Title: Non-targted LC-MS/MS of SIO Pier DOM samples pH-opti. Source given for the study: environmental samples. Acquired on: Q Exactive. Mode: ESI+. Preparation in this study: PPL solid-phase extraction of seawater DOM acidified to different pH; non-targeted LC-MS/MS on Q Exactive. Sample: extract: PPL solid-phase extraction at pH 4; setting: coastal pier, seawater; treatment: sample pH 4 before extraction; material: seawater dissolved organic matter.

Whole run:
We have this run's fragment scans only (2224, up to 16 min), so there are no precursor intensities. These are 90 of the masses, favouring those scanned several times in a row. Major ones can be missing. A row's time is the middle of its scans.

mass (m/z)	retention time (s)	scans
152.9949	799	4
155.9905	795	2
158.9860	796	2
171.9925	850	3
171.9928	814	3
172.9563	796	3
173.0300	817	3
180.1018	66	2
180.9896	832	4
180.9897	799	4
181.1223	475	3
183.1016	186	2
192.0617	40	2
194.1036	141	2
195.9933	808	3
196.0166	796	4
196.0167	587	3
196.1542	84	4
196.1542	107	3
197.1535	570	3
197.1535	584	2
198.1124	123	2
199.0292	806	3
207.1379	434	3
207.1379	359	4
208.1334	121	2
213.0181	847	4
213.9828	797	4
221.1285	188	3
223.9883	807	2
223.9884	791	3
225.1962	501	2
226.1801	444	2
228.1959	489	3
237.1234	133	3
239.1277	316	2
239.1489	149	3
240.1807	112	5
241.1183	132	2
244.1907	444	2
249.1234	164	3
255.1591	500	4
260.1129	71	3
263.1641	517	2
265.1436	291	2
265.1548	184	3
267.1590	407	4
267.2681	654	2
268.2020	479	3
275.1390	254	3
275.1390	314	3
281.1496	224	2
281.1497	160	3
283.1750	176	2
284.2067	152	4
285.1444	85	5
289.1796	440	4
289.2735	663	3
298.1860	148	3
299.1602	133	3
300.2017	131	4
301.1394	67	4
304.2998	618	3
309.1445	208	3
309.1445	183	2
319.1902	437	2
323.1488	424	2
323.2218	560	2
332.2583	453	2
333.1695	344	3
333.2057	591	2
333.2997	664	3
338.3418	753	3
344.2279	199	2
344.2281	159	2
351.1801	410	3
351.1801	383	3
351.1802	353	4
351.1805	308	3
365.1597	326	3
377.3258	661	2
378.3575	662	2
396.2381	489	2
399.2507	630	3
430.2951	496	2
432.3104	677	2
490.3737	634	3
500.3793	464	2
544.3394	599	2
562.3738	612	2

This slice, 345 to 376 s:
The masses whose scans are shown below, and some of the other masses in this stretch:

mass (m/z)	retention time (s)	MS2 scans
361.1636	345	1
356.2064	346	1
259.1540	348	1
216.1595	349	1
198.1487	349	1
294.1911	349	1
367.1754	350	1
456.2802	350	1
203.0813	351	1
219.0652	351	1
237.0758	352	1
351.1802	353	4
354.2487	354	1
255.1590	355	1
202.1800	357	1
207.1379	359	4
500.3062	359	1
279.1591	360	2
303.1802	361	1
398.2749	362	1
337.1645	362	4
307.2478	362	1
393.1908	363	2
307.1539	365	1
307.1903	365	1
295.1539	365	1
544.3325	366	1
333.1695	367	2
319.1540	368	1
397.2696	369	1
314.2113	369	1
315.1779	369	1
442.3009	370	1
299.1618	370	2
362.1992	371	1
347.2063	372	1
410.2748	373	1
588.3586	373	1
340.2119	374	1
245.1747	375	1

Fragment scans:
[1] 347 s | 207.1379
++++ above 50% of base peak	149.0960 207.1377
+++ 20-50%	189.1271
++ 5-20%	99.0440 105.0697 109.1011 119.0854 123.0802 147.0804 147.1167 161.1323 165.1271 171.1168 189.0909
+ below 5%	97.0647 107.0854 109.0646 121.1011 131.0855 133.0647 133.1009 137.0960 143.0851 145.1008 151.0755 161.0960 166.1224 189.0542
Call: Likely formula C13H18O2 ([M+H]+, ion C13H19O2+). (p = 0.79).
Structure candidates for C13H18O2 [M+H]+, most likely first: 4-Oxo-b-ionone, CC(=O)C=CC1=C(C)C(=O)CCC1(C)C: 0.07; CC1=CCC2(O1)C(C)=CC(=O)CC2(C)C: 0.06; 3,5,5-trimethyl-4-[(E)-3-oxobut-1-enyl]cyclohex-3-en-1-one, CC(=O)C=CC1=C(C)CC(=O)CC1(C)C: 0.05; not listed: 0.82
Fragment ions: m/z 207.1377 C13H19O2+ precursor; m/z 189.1271 C13H17O+ (H2O lost); m/z 171.1168 C13H15+ (2 H2O lost); m/z 165.1271 C11H17O+ (C2H2O lost); m/z 161.1323 C12H17+ (CH2O2 lost); m/z 161.0960 C11H13O+ (C2H6O lost); m/z 151.0755 C9H11O2+ (C4H8 lost); m/z 149.0960 C10H13O+ (C3H6O lost); m/z 147.1167 C11H15+ (C2H4O2 lost); m/z 147.0804 C10H11O+ (C3H8O lost); m/z 145.1008 C11H13+ (C2H6O2 lost); m/z 137.0960 C9H13O+ (C4H6O lost); m/z 133.1009 C10H13+ (C3H6O2 lost); m/z 133.0647 C9H9O+ (C4H10O lost); m/z 131.0855 C10H11+ (C3H8O2 lost); m/z 123.0802 C8H11O+ (C5H8O lost); m/z 121.1011 C9H13+ (C4H6O2 lost); m/z 119.0854 C9H11+ (C4H8O2 lost); m/z 109.1011 C8H13+ (C5H6O2 lost); m/z 109.0646 C7H9O+ (C6H10O lost); m/z 107.0854 C8H11+ (C5H8O2 lost); m/z 105.0697 C8H9+ (C5H10O2 lost); m/z 99.0440 C5H7O2+ (C8H12 lost)

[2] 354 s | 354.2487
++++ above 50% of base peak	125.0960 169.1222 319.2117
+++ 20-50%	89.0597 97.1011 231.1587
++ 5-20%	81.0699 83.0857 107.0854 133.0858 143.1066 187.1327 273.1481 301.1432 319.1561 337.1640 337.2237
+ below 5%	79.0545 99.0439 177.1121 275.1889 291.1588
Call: Likely formula C16H32O7 ([M+NH4]+, ion C16H36NO7+). (p = 0.99).
Fragment ions: m/z 319.2117 C16H31O6+ (H2O + NH3 lost); m/z 187.1327 C10H19O3+; m/z 169.1222 C10H17O2+; m/z 143.1066 C8H15O2+; m/z 133.0858 C6H13O3+; m/z 125.0960 C8H13O+; m/z 107.0854 C8H11+; m/z 99.0439 C5H7O2+; m/z 97.1011 C7H13+; m/z 89.0597 C4H9O2+; m/z 83.0857 C6H11+; m/z 81.0699 C6H9+; m/z 79.0545 C6H7+

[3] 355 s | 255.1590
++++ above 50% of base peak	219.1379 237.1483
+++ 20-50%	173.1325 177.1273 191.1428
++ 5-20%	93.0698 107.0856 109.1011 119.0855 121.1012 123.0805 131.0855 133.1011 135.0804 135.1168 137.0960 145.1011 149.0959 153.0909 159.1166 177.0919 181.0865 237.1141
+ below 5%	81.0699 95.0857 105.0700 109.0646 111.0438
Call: Likely formula C14H22O4 ([M+H]+, ion C14H23O4+). (p = 0.95).
Fragment ions: m/z 237.1483 C14H21O3+ (H2O lost); m/z 219.1379 C14H19O2+ (2 H2O lost); m/z 191.1428 C13H19O+ (CH2O2 + H2O lost); m/z 181.0865 C10H13O3+ (C4H10O lost); m/z 177.1273 C12H17O+ (C2H6O3 lost); m/z 173.1325 C13H17+; m/z 159.1166 C12H15+; m/z 153.0909 C9H13O2+ (C5H10O2 lost); m/z 149.0959 C10H13O+ (C4H10O3 lost); m/z 145.1011 C11H13+; m/z 137.0960 C9H13O+ (C5H10O3 lost); m/z 135.1168 C10H15+ (C4H8O4 lost); m/z 135.0804 C9H11O+ (C5H12O3 lost); m/z 133.1011 C10H13+ (C4H10O4 lost); m/z 131.0855 C10H11+; m/z 123.0805 C8H11O+ (C6H12O3 lost); m/z 121.1012 C9H13+ (C5H10O4 lost); m/z 119.0855 C9H11+ (C5H12O4 lost); m/z 111.0438 C6H7O2+ (C8H16O2 lost); m/z 109.1011 C8H13+ (C6H10O4 lost); m/z 109.0646 C7H9O+ (C7H14O3 lost); m/z 107.0856 C8H11+ (C6H12O4 lost); m/z 105.0700 C8H9+ (C6H14O4 lost); m/z 95.0857 C7H11+ (C7H12O4 lost); m/z 93.0698 C7H9+ (C7H14O4 lost); m/z 81.0699 C6H9+ (C8H14O4 lost)

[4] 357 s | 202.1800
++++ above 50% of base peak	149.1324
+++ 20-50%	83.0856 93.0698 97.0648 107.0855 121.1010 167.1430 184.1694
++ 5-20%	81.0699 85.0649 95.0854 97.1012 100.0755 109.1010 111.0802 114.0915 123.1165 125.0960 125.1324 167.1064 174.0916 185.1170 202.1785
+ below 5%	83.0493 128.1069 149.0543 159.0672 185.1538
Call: The ion is C11H24NO2+. (p = 1.00).
Fragment ions: m/z 202.1785 C11H24NO2+ precursor; m/z 184.1694 C11H22NO+ (H2O lost); m/z 167.1430 C11H19O+ (H2O + NH3 lost); m/z 149.1324 C11H17+ (2 H2O + NH3 lost); m/z 125.1324 C9H17+ (C2H7NO2 lost); m/z 125.0960 C8H13O+; m/z 123.1165 C9H15+; m/z 121.1010 C9H13+; m/z 114.0915 C6H12NO+ (C5H12O lost); m/z 111.0802 C7H11O+; m/z 109.1010 C8H13+; m/z 107.0855 C8H11+; m/z 100.0755 C5H10NO+ (C6H14O lost); m/z 97.1012 C7H13+ (C4H11NO2 lost); m/z 97.0648 C6H9O+; m/z 95.0854 C7H11+; m/z 93.0698 C7H9+; m/z 85.0649 C5H9O+ (C6H15NO lost); m/z 83.0856 C6H11+ (C5H13NO2 lost); m/z 83.0493 C5H7O+; m/z 81.0699 C6H9+

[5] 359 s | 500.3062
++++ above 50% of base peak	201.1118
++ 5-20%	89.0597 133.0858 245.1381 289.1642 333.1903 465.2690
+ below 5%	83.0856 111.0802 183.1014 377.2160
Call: Likely formula C22H42O11 ([M+NH4]+, ion C22H46NO11+). (p = 0.97).
Fragment ions: m/z 465.2690 C22H41O10+ (H2O + NH3 lost); m/z 245.1381 C12H21O5+; m/z 201.1118 C10H17O4+; m/z 183.1014 C10H15O3+; m/z 133.0858 C6H13O3+; m/z 89.0597 C4H9O2+; m/z 83.0856 C6H11+

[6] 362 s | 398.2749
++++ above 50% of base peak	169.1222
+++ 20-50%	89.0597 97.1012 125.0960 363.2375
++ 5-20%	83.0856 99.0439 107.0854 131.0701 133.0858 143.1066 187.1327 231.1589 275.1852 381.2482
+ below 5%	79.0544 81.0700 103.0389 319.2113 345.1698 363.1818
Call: Likely formula C18H36O8 ([M+NH4]+, ion C18H40NO8+). (p = 1.00).
Fragment ions: m/z 381.2482 C18H37O8+ (NH3 lost); m/z 363.2375 C18H35O7+ (H2O + NH3 lost); m/z 187.1327 C10H19O3+; m/z 169.1222 C10H17O2+; m/z 143.1066 C8H15O2+; m/z 133.0858 C6H13O3+; m/z 131.0701 C6H11O3+; m/z 125.0960 C8H13O+; m/z 107.0854 C8H11+; m/z 103.0389 C4H7O3+; m/z 99.0439 C5H7O2+; m/z 97.1012 C7H13+; m/z 89.0597 C4H9O2+; m/z 83.0856 C6H11+; m/z 81.0700 C6H9+

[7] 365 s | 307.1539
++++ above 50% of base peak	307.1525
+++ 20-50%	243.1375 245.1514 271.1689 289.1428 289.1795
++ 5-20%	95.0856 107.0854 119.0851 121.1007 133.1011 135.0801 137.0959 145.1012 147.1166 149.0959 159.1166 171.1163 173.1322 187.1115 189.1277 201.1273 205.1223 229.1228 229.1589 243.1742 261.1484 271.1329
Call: Likely formula C17H22O5 ([M+H]+, ion C17H23O5+). (p = 0.78).
Fragment ions: m/z 307.1525 C17H23O5+ precursor; m/z 289.1428 C17H21O4+ (H2O lost); m/z 271.1329 C17H19O3+ (2 H2O lost); m/z 261.1484 C16H21O3+ (CH2O2 lost); m/z 243.1375 C16H19O2+ (CH2O2 + H2O lost); m/z 229.1589 C16H21O+ (CH2O4 lost); m/z 229.1228 C15H17O2+ (C2H6O3 lost); m/z 205.1223 C13H17O2+ (C4H6O3 lost); m/z 201.1273 C14H17O+ (C3H6O4 lost); m/z 189.1277 C13H17O+ (C4H6O4 lost); m/z 187.1115 C13H15O+ (C4H8O4 lost); m/z 173.1322 C13H17+ (C4H6O5 lost); m/z 171.1163 C13H15+ (C4H8O5 lost); m/z 159.1166 C12H15+ (C5H8O5 lost); m/z 149.0959 C10H13O+ (C7H10O4 lost); m/z 147.1166 C11H15+ (C6H8O5 lost); m/z 145.1012 C11H13+ (C6H10O5 lost); m/z 137.0959 C9H13O+ (C8H10O4 lost); m/z 135.0801 C9H11O+ (C8H12O4 lost); m/z 133.1011 C10H13+ (C7H10O5 lost); m/z 121.1007 C9H13+ (C8H10O5 lost); m/z 119.0851 C9H11+ (C8H12O5 lost); m/z 107.0854 C8H11+; m/z 95.0856 C7H11+

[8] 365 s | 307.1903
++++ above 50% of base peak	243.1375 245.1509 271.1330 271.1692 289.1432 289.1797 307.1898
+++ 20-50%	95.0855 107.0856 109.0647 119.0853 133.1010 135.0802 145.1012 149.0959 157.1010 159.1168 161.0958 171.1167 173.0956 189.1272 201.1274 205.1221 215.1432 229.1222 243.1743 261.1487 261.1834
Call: The ion is C18H27O4+. (p = 1.00).
Fragment ions: m/z 307.1898 C18H27O4+ precursor; m/z 289.1797 C18H25O3+ (H2O lost); m/z 271.1692 C18H23O2+ (2 H2O lost); m/z 261.1487 C16H21O3+ (C2H6O lost); m/z 243.1743 C17H23O+ (CH2O2 + H2O lost); m/z 243.1375 C16H19O2+; m/z 229.1222 C15H17O2+; m/z 215.1432 C15H19O+ (C3H8O3 lost); m/z 205.1221 C13H17O2+ (C5H10O2 lost); m/z 201.1274 C14H17O+ (C4H10O3 lost); m/z 189.1272 C13H17O+ (C5H10O3 lost); m/z 173.0956 C12H13O+ (C6H14O3 lost); m/z 171.1167 C13H15+ (C5H12O4 lost); m/z 161.0958 C11H13O+ (C7H14O3 lost); m/z 159.1168 C12H15+ (C6H12O4 lost); m/z 157.1010 C12H13+ (C6H14O4 lost); m/z 149.0959 C10H13O+ (C8H14O3 lost); m/z 145.1012 C11H13+ (C7H14O4 lost); m/z 135.0802 C9H11O+ (C9H16O3 lost); m/z 133.1010 C10H13+ (C8H14O4 lost); m/z 119.0853 C9H11+ (C9H16O4 lost); m/z 109.0647 C7H9O+ (C11H18O3 lost); m/z 107.0856 C8H11+; m/z 95.0855 C7H11+

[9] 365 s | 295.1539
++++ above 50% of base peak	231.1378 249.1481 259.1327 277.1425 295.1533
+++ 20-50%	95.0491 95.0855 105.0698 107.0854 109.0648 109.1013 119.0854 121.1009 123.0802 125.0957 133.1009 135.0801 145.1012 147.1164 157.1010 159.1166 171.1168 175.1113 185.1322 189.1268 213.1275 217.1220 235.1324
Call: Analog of Burrodin (C=C1C(=O)OC2CC(C)C3C(O)CC(=O)C3(C)CC12); mass difference +30.0106, +CH2O. That gives C16H22O5 ([M+H]+). The formula is firmer than the structure.
Fragment ions: m/z 295.1533 C16H23O5+ precursor; m/z 277.1425 C16H21O4+ (H2O lost); m/z 259.1327 C16H19O3+ (2 H2O lost); m/z 249.1481 C15H21O3+ (CH2O2 lost); m/z 235.1324 C14H19O3+ (C2H4O2 lost); m/z 231.1378 C15H19O2+ (CH2O2 + H2O lost); m/z 217.1220 C14H17O2+ (C2H6O3 lost); m/z 213.1275 C15H17O+; m/z 189.1268 C13H17O+ (C3H6O4 lost); m/z 175.1113 C12H15O+ (C4H8O4 lost); m/z 159.1166 C12H15+ (C4H8O5 lost); m/z 157.1010 C12H13+ (C4H10O5 lost); m/z 147.1164 C11H15+ (C5H8O5 lost); m/z 145.1012 C11H13+ (C5H10O5 lost); m/z 135.0801 C9H11O+ (C7H12O4 lost); m/z 133.1009 C10H13+ (C6H10O5 lost); m/z 125.0957 C8H13O+ (C8H10O4 lost); m/z 123.0802 C8H11O+ (C8H12O4 lost); m/z 121.1009 C9H13+ (C7H10O5 lost); m/z 119.0854 C9H11+ (C7H12O5 lost); m/z 109.1013 C8H13+ (C8H10O5 lost); m/z 109.0648 C7H9O+ (C9H14O4 lost); m/z 107.0854 C8H11+ (C8H12O5 lost); m/z 105.0698 C8H9+ (C8H14O5 lost); m/z 95.0855 C7H11+; m/z 95.0491 C6H7O+

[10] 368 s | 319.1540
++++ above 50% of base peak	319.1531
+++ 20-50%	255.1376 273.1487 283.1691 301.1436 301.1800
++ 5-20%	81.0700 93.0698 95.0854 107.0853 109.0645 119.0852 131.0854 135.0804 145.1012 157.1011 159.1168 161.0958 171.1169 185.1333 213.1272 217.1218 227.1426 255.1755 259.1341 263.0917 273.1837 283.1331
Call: The ion is C18H23O5+. (p = 1.00).
Fragment ions: m/z 319.1531 C18H23O5+ precursor; m/z 301.1436 C18H21O4+ (H2O lost); m/z 283.1331 C18H19O3+ (2 H2O lost); m/z 273.1487 C17H21O3+ (CH2O2 lost); m/z 263.0917 C14H15O5+ (C4H8 lost); m/z 255.1376 C17H19O2+ (CH2O2 + H2O lost); m/z 227.1426 C16H19O+ (C2H4O4 lost); m/z 217.1218 C14H17O2+ (C4H6O3 lost); m/z 213.1272 C15H17O+ (C3H6O4 lost); m/z 185.1333 C14H17+ (C4H6O5 lost); m/z 171.1169 C13H15+ (C5H8O5 lost); m/z 161.0958 C11H13O+ (C7H10O4 lost); m/z 159.1168 C12H15+ (C6H8O5 lost); m/z 157.1011 C12H13+ (C6H10O5 lost); m/z 145.1012 C11H13+ (C7H10O5 lost); m/z 135.0804 C9H11O+ (C9H12O4 lost); m/z 131.0854 C10H11+ (C8H12O5 lost); m/z 119.0852 C9H11+; m/z 109.0645 C7H9O+; m/z 107.0853 C8H11+; m/z 95.0854 C7H11+; m/z 93.0698 C7H9+; m/z 81.0700 C6H9+

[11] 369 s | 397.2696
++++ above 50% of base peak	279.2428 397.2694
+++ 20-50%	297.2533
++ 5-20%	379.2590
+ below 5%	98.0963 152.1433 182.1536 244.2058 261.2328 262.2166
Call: Likely formula C21H36N2O5 ([M+H]+, ion C21H37N2O5+). (p = 0.86).
Fragment ions: m/z 397.2694 C21H37N2O5+ precursor; m/z 379.2590 C21H35N2O4+ (H2O lost); m/z 297.2533 C17H33N2O2+ (C4H4O3 lost); m/z 279.2428 C17H31N2O+ (C4H6O4 lost); m/z 262.2166 C17H28NO+ (C4H9NO4 lost); m/z 244.2058 C17H26N+ (C4H11NO5 lost); m/z 182.1536 C11H20NO+; m/z 98.0963 C6H12N+

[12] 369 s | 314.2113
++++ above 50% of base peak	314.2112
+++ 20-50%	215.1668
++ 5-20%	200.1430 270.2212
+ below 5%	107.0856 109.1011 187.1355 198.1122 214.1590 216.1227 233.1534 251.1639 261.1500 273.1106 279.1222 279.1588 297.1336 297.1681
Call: The ion is C20H28NO2+. (p = 0.94).
Fragment ions: m/z 314.2112 C20H28NO2+ precursor; m/z 270.2212 C19H28N+ (CO2 lost); m/z 215.1668 C15H21N+•; m/z 214.1590 C15H20N+ (C5H8O2 lost); m/z 200.1430 C14H18N+ (C6H10O2 lost)

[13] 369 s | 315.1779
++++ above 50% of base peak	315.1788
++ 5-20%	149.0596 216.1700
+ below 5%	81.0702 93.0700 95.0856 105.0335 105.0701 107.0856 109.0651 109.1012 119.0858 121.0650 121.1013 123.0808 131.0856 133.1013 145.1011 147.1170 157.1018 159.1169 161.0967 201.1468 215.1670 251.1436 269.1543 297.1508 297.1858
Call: Likely formula C14H28O6 ([M+Na]+, ion C14H28NaO6+). This ion alone may not settle the call. (p = 0.87).
Fragment ions: m/z 315.1788 C14H28NaO6+ precursor; m/z 161.0967 C11H13O+; m/z 159.1169 C12H15+; m/z 157.1018 C12H13+; m/z 149.0596 C9H9O2+; m/z 147.1170 C11H15+; m/z 145.1011 C11H13+; m/z 133.1013 C10H13+; m/z 131.0856 C10H11+; m/z 123.0808 C8H11O+; m/z 121.1013 C9H13+; m/z 121.0650 C8H9O+; m/z 119.0858 C9H11+; m/z 109.1012 C8H13+; m/z 109.0651 C7H9O+; m/z 107.0856 C8H11+; m/z 105.0701 C8H9+; m/z 105.0335 C7H5O+; m/z 95.0856 C7H11+; m/z 93.0700 C7H9+; m/z 81.0702 C6H9+

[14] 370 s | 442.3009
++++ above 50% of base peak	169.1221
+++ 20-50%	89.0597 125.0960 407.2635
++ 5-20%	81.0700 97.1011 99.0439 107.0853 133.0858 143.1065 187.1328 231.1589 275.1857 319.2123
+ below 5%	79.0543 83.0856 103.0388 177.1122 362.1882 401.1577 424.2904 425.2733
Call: The ion is C20H44NO9+. (p = 0.99).
Fragment ions: m/z 425.2733 C20H41O9+ (NH3 lost); m/z 407.2635 C20H39O8+ (H2O + NH3 lost); m/z 231.1589 C12H23O4+; m/z 187.1328 C10H19O3+; m/z 177.1122 C8H17O4+; m/z 169.1221 C10H17O2+; m/z 143.1065 C8H15O2+; m/z 133.0858 C6H13O3+; m/z 125.0960 C8H13O+; m/z 107.0853 C8H11+; m/z 103.0388 C4H7O3+; m/z 99.0439 C5H7O2+; m/z 97.1011 C7H13+; m/z 89.0597 C4H9O2+; m/z 83.0856 C6H11+; m/z 81.0700 C6H9+

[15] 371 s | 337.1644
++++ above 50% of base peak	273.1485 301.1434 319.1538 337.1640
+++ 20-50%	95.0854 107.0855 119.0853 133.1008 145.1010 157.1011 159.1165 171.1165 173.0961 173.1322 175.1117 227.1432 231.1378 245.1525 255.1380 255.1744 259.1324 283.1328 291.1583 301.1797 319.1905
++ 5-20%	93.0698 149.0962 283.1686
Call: Likely formula C18H24O6 ([M+H]+, ion C18H25O6+). (p = 0.96).
Fragment ions: m/z 337.1640 C18H25O6+ precursor; m/z 319.1538 C18H23O5+ (H2O lost); m/z 301.1434 C18H21O4+ (2 H2O lost); m/z 291.1583 C17H23O4+ (CH2O2 lost); m/z 283.1328 C18H19O3+ (3 H2O lost); m/z 273.1485 C17H21O3+ (CH2O2 + H2O lost); m/z 259.1324 C16H19O3+ (C2H6O3 lost); m/z 255.1380 C17H19O2+; m/z 245.1525 C16H21O2+ (C2H4O4 lost); m/z 231.1378 C15H19O2+ (C3H6O4 lost); m/z 227.1432 C16H19O+ (C2H6O5 lost); m/z 175.1117 C12H15O+ (C6H10O5 lost); m/z 173.1322 C13H17+ (C5H8O6 lost); m/z 173.0961 C12H13O+ (C6H12O5 lost); m/z 171.1165 C13H15+ (C5H10O6 lost); m/z 159.1165 C12H15+ (C6H10O6 lost); m/z 157.1011 C12H13+ (C6H12O6 lost); m/z 149.0962 C10H13O+ (C8H12O5 lost); m/z 145.1010 C11H13+ (C7H12O6 lost); m/z 133.1008 C10H13+; m/z 119.0853 C9H11+; m/z 107.0855 C8H11+; m/z 95.0854 C7H11+; m/z 93.0698 C7H9+

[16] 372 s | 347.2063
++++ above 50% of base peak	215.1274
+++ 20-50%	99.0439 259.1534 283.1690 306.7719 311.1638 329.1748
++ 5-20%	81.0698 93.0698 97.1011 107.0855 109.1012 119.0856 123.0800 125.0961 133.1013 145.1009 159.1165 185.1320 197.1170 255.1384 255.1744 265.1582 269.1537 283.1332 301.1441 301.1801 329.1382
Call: Likely formula C17H30O7 ([M+H]+, ion C17H31O7+). (p = 0.75).
Structure candidates for C17H30O7 [M+H]+, most likely first: 1,4,7,10,13-pentaoxacyclodocosane-14,22-dione, O=C1CCCCCCCC(=O)OCCOCCOCCOCCO1: 0.23; not listed: 0.77
Fragment ions: m/z 259.1534 C13H23O5+ (C4H8O2 lost); m/z 215.1274 C11H19O4+ (C6H12O3 lost); m/z 197.1170 C11H17O3+ (C6H14O4 lost); m/z 185.1320 C14H17+; m/z 159.1165 C12H15+; m/z 145.1009 C11H13+; m/z 133.1013 C10H13+; m/z 125.0961 C8H13O+; m/z 123.0800 C8H11O+; m/z 119.0856 C9H11+; m/z 109.1012 C8H13+; m/z 107.0855 C8H11+; m/z 99.0439 C5H7O2+; m/z 97.1011 C7H13+; m/z 93.0698 C7H9+; m/z 81.0698 C6H9+

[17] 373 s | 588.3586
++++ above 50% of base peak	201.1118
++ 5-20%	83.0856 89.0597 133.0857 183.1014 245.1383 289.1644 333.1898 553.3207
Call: Likely formula C26H50O13 ([M+NH4]+, ion C26H54NO13+). (p = 0.99). Likely class: Fatty Acyls.
Structure candidates for C26H50O13 [M+NH4]+, most likely first: O=C(CCCCCCC(=O)OCCOCCOCCOCCOCCO)OCCOCCOCCOCCO (in silico): 0.19; not listed: 0.81
Fragment ions: m/z 553.3207 C26H49O12+ (H2O + NH3 lost); m/z 289.1644 C14H25O6+; m/z 245.1383 C12H21O5+; m/z 201.1118 C10H17O4+; m/z 183.1014 C10H15O3+; m/z 133.0857 C6H13O3+; m/z 89.0597 C4H9O2+; m/z 83.0856 C6H11+

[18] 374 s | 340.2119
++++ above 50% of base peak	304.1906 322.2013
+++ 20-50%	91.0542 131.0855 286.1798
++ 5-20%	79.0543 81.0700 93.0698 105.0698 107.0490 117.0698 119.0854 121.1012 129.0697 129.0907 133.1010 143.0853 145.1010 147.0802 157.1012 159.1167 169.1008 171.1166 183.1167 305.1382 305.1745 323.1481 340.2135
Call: The ion is C18H30NO5+. (p = 1.00).
Fragment ions: m/z 340.2135 C18H30NO5+ precursor; m/z 322.2013 C18H28NO4+ (H2O lost); m/z 305.1745 C18H25O4+ (H2O + NH3 lost); m/z 304.1906 C18H26NO3+ (2 H2O lost); m/z 286.1798 C18H24NO2+ (3 H2O lost); m/z 183.1167 C14H15+; m/z 171.1166 C13H15+; m/z 169.1008 C13H13+; m/z 159.1167 C12H15+ (C6H15NO5 lost); m/z 157.1012 C12H13+; m/z 147.0802 C10H11O+ (C8H19NO4 lost); m/z 145.1010 C11H13+ (C7H17NO5 lost); m/z 143.0853 C11H11+; m/z 133.1010 C10H13+; m/z 131.0855 C10H11+; m/z 129.0907 C7H13O2+; m/z 129.0697 C10H9+; m/z 121.1012 C9H13+; m/z 119.0854 C9H11+; m/z 117.0698 C9H9+; m/z 107.0490 C7H7O+; m/z 105.0698 C8H9+; m/z 93.0698 C7H9+; m/z 91.0542 C7H7+; m/z 81.0700 C6H9+; m/z 79.0543 C6H7+

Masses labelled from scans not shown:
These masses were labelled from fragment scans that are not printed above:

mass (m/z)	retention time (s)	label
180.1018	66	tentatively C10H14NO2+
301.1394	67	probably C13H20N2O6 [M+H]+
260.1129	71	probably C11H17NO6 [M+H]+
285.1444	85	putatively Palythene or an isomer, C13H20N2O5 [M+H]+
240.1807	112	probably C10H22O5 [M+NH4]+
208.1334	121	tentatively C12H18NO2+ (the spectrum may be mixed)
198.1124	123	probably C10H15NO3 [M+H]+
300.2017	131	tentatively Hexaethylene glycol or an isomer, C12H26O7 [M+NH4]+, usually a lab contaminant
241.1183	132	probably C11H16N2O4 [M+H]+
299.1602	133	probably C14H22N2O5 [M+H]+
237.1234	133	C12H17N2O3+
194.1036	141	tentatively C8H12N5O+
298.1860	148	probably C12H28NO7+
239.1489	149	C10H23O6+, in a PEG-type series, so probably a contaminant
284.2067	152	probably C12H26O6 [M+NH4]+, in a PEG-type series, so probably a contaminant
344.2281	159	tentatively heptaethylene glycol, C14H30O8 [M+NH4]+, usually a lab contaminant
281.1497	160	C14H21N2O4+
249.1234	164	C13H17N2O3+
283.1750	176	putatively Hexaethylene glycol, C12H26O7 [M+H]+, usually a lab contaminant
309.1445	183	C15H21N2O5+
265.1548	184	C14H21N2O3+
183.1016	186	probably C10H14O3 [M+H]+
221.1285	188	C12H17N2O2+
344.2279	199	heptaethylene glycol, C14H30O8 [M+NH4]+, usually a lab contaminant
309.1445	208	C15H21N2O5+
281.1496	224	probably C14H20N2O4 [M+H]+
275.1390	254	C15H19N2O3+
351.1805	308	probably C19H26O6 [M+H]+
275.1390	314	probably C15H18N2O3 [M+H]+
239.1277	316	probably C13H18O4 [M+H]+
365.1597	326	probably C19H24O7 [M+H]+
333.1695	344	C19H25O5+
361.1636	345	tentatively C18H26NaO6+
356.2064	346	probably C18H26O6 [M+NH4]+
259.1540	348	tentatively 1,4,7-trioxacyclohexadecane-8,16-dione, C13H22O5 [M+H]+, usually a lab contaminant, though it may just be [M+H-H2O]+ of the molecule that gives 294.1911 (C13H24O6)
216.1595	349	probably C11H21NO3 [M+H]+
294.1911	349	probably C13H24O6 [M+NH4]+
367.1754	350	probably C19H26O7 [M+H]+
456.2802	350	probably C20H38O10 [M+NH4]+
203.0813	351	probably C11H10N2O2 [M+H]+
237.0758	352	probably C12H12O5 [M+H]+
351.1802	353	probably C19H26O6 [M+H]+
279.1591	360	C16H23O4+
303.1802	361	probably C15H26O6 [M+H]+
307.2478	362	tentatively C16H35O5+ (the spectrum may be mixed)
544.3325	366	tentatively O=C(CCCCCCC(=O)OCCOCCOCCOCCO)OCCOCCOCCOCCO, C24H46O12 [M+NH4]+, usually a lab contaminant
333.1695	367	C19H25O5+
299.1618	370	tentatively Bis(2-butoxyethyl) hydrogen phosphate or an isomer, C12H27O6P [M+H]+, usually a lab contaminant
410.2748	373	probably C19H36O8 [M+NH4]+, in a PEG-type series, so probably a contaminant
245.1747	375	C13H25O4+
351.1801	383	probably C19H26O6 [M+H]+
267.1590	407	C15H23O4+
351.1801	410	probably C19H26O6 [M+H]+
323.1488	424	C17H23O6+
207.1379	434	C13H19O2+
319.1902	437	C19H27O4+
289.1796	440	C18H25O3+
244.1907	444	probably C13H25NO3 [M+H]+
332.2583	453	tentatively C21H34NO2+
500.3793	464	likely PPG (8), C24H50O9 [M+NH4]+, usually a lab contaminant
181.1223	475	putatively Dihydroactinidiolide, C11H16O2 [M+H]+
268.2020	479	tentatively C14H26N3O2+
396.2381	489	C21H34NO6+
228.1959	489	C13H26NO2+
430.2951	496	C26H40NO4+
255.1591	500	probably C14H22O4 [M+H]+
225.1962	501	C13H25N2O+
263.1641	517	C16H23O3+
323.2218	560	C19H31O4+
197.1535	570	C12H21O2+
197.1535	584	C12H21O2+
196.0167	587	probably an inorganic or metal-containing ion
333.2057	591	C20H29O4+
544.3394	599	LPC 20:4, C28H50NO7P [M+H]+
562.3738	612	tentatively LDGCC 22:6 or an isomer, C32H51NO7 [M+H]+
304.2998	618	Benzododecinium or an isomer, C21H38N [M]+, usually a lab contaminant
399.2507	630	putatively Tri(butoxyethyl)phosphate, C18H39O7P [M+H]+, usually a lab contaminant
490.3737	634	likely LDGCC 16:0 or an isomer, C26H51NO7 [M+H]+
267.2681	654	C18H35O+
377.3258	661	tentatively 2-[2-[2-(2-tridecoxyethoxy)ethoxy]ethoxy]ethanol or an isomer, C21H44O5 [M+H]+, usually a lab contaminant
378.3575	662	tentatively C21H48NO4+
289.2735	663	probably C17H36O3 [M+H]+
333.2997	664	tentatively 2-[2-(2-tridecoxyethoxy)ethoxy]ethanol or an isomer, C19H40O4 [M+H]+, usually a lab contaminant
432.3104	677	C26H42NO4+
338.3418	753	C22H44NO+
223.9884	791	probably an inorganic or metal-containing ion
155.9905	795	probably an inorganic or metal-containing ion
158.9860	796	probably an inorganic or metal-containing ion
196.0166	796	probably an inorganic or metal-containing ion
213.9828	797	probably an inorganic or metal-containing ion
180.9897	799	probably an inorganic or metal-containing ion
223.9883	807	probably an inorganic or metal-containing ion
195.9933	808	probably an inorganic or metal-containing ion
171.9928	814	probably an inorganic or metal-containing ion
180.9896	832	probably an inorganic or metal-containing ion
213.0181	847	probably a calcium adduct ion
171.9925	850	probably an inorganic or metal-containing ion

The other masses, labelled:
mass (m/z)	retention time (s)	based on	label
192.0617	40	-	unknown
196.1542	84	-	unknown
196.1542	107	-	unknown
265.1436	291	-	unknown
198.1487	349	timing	probably [M+H-H2O]+ of the molecule that gives 216.1595 (C11H21NO3)
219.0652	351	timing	probably [M+H-H2O]+ of the molecule that gives 237.0758 (C12H12O5)
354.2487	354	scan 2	probably C16H32O7 [M+NH4]+
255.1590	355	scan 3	probably C14H22O4 [M+H]+
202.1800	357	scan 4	C11H24NO2+
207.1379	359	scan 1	probably C13H18O2 [M+H]+
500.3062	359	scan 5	probably C22H42O11 [M+NH4]+
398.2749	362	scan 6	probably C18H36O8 [M+NH4]+
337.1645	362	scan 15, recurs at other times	probably C18H24O6 [M+H]+ (perhaps background, or a peak's tail)
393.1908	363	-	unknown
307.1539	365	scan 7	probably C17H22O5 [M+H]+
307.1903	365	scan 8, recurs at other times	C18H27O4+ (perhaps background, or a peak's tail)
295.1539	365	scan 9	probably C16H22O5 [M+H]+
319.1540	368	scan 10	C18H23O5+
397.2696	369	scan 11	probably C21H36N2O5 [M+H]+
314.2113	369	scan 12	C20H28NO2+
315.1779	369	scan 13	probably C14H28O6 [M+Na]+
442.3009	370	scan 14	C20H44NO9+
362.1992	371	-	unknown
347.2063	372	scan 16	probably C17H30O7 [M+H]+
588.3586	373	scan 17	probably C26H50O13 [M+NH4]+
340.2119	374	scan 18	C18H30NO5+
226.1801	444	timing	probably [M+H-H2O]+ of the molecule that gives 244.1907 (C13H25NO3)
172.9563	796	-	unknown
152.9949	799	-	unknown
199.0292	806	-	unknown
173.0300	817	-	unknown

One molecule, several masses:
- At 349 s, 2 masses probably come from one molecule, C11H21NO3: 216.1595 [M+H]+ and 198.1487 [M+H-H2O]+.
- At 352 s, 2 masses probably come from one molecule, C12H12O5: 237.0758 [M+H]+ and 219.0652 [M+H-H2O]+.
- At 444 s, 2 masses probably come from one molecule, C13H25NO3: 244.1907 [M+H]+ and 226.1801 [M+H-H2O]+.